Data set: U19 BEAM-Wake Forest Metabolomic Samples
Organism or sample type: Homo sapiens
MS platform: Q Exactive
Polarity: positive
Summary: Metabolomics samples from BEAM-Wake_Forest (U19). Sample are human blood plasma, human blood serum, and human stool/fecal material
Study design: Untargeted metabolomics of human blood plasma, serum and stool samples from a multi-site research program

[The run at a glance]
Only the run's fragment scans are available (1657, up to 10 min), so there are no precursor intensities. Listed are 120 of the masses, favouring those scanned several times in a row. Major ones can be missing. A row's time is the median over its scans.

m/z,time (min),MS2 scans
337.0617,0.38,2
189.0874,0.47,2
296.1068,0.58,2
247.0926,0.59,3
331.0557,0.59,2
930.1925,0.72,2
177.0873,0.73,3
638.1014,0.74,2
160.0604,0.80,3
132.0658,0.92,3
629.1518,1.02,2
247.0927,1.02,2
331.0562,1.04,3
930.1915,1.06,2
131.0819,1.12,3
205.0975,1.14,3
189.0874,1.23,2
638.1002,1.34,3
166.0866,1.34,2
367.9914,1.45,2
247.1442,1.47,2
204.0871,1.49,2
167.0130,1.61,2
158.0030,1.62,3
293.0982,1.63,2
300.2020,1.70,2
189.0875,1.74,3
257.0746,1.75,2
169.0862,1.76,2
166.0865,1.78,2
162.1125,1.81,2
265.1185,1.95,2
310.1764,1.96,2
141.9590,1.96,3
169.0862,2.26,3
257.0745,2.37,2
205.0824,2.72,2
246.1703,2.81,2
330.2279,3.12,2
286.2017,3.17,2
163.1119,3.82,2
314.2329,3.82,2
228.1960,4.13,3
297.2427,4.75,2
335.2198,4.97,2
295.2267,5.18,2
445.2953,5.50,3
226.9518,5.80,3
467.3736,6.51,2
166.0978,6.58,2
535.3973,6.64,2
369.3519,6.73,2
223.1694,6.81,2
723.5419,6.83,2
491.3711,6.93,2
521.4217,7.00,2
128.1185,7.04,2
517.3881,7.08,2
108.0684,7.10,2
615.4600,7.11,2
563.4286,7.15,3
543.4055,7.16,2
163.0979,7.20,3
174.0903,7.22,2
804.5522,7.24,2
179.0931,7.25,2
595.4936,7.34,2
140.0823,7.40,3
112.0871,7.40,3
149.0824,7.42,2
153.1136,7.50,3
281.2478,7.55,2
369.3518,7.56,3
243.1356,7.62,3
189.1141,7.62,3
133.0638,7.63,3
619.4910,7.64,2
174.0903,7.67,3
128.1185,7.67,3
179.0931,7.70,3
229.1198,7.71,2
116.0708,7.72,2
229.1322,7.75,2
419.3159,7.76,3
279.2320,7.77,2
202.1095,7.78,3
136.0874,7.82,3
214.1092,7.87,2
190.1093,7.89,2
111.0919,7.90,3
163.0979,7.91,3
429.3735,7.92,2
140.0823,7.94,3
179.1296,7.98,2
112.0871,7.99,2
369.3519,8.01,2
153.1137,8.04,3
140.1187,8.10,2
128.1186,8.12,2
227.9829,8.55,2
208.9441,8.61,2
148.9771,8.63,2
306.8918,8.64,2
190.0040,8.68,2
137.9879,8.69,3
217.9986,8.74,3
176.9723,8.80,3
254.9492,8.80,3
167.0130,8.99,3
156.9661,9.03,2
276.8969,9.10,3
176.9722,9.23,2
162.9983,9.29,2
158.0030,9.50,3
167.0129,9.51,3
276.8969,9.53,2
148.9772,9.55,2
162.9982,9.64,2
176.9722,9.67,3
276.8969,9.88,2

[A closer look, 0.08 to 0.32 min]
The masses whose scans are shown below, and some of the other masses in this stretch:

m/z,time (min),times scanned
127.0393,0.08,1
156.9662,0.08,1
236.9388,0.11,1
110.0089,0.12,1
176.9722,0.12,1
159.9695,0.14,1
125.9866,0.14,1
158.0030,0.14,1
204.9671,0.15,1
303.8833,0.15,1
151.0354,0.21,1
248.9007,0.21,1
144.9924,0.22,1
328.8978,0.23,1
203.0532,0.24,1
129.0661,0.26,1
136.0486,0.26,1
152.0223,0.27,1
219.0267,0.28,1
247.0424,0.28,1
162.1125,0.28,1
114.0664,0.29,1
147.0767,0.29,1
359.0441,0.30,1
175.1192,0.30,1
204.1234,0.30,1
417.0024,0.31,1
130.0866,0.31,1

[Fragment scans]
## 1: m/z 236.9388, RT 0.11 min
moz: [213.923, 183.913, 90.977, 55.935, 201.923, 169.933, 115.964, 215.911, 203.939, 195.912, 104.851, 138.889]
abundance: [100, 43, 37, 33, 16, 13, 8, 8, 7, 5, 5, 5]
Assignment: Reads as inorganic or metal-containing ion. (p = 0.80)

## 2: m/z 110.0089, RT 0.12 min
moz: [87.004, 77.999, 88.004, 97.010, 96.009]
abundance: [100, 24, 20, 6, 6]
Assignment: Likely magnesium adduct ion: MgC3H4NO2+. (p = 0.94)

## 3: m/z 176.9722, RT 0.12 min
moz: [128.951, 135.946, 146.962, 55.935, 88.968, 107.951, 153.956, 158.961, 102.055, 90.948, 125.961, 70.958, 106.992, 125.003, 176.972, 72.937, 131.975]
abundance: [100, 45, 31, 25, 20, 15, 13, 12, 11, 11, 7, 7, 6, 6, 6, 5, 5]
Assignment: Reads as inorganic or metal-containing ion. (p = 0.80)

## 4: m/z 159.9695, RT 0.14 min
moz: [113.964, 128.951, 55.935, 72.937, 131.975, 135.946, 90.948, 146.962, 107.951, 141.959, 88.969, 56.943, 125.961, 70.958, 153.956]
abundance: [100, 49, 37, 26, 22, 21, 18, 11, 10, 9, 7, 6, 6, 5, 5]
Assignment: Reads as inorganic or metal-containing ion. (p = 0.80)

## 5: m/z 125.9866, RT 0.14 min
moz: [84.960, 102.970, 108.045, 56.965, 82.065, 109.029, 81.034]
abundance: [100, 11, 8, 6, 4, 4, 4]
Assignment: Likely calcium adduct ion: CaC3H4NO2+. (p = 0.65)

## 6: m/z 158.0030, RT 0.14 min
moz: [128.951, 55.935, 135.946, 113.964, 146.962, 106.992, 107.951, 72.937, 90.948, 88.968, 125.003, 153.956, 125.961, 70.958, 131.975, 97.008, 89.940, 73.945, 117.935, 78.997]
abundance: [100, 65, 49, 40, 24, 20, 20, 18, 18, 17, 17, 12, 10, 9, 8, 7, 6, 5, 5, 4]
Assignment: Reads as inorganic or metal-containing ion. (p = 0.80)

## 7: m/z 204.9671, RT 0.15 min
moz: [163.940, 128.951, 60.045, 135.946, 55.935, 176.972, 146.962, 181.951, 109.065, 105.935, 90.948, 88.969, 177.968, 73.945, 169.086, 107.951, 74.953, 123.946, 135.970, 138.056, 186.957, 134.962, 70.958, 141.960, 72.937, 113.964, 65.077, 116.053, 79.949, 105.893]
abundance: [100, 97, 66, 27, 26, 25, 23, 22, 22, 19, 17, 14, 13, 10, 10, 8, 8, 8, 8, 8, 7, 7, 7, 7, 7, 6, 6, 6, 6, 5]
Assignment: Reads as inorganic or metal-containing ion. (p = 0.80)

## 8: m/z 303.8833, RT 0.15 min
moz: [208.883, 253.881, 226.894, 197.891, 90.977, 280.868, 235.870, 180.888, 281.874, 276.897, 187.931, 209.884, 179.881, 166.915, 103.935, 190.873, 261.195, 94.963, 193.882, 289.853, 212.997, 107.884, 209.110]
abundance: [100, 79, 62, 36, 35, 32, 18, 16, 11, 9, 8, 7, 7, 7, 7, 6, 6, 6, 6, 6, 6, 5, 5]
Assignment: Reads as inorganic or metal-containing ion. (p = 0.80)

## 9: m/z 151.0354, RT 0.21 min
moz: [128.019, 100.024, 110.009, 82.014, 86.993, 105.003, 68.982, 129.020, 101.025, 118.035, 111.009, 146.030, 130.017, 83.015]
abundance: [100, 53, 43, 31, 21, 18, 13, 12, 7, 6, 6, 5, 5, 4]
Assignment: Likely magnesium adduct ion: MgC5H7N2O2+. (p = 0.79)

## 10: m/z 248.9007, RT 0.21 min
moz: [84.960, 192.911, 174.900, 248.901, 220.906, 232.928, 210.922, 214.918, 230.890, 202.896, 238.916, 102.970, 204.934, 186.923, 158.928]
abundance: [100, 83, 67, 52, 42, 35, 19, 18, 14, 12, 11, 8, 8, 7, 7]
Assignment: Reads as inorganic or metal-containing ion. (p = 0.80)

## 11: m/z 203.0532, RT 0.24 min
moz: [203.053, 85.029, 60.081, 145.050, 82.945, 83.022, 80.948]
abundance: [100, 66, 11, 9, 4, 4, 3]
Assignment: Tentative composition C6H12NaO6+. (p = 0.52).
Peak assignments:
  85.029 C4H5O2+
  145.050 C6H9O4+
  203.053 precursor

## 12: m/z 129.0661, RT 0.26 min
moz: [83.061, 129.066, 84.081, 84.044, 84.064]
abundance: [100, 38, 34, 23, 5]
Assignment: Composition C5H9N2O2+; not identified further. (p = 1.00). Class: Carboxylic acids and derivatives.
Peak assignments:
  83.061 C4H7N2+ loss of CH2O2
  84.044 C4H6NO+ loss of CH3NO
  129.066 precursor

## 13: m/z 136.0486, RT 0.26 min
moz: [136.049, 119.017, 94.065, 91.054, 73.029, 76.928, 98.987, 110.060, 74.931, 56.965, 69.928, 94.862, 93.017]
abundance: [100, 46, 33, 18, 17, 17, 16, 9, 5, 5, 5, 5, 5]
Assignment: Fragments with one fitting formula: 73.029 C3H5O2+.

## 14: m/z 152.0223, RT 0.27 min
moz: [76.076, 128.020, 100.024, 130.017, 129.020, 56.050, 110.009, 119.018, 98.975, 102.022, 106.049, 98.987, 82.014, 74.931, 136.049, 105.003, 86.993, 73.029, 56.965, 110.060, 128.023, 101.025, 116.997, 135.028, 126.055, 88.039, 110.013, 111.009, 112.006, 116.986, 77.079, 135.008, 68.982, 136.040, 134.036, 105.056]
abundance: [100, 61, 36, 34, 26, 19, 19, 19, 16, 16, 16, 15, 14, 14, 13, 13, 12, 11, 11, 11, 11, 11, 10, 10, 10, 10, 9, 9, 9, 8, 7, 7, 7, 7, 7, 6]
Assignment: Tentative composition C4H7KN3O+. Another ion of the same compound would help confirm this. Some main peaks are unassigned, so the spectrum may be mixed.

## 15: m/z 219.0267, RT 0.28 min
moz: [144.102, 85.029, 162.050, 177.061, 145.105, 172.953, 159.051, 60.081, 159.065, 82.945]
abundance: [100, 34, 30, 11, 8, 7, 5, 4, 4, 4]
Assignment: Tentative composition C6H12KO6+. This scan alone may not settle the call. Some main peaks are unassigned, so the spectrum may be mixed.

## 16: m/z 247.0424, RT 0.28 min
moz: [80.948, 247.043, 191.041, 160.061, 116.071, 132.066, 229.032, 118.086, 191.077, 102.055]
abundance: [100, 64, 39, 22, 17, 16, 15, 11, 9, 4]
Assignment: Losses from the precursor: H2O to 229.032.

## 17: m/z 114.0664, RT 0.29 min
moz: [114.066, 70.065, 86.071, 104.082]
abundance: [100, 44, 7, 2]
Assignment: Composition C4H8N3O+; not identified further.

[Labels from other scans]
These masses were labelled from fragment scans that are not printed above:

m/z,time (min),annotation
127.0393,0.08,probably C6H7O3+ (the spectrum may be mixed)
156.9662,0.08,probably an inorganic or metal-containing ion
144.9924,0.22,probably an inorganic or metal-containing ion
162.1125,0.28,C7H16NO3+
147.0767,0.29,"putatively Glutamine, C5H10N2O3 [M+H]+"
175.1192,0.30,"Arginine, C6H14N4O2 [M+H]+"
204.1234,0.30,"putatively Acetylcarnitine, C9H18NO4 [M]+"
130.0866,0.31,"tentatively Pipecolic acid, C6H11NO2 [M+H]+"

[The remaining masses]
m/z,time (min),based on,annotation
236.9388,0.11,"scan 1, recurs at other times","probably an inorganic or metal-containing ion (perhaps background, or a peak's tail)"
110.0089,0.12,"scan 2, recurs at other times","probably a magnesium adduct ion (perhaps background, or a peak's tail)"
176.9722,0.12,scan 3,probably an inorganic or metal-containing ion
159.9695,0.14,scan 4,probably an inorganic or metal-containing ion
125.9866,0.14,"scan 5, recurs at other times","probably a calcium adduct ion (perhaps background, or a peak's tail)"
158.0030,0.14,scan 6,probably an inorganic or metal-containing ion
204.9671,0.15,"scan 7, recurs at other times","probably an inorganic or metal-containing ion (perhaps background, or a peak's tail)"
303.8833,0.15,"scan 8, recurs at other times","probably an inorganic or metal-containing ion (perhaps background, or a peak's tail)"
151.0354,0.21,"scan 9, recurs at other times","probably a magnesium adduct ion (perhaps background, or a peak's tail)"
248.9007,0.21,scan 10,probably an inorganic or metal-containing ion
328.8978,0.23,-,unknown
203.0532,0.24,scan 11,tentatively C6H12NaO6+
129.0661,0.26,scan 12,C5H9N2O2+
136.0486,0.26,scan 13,unknown
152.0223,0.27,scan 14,tentatively C4H7KN3O+ (the spectrum may be mixed)
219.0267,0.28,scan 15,tentatively C6H12KO6+ (the spectrum may be mixed)
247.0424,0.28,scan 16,unknown
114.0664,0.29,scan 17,probably C4H8N3O+
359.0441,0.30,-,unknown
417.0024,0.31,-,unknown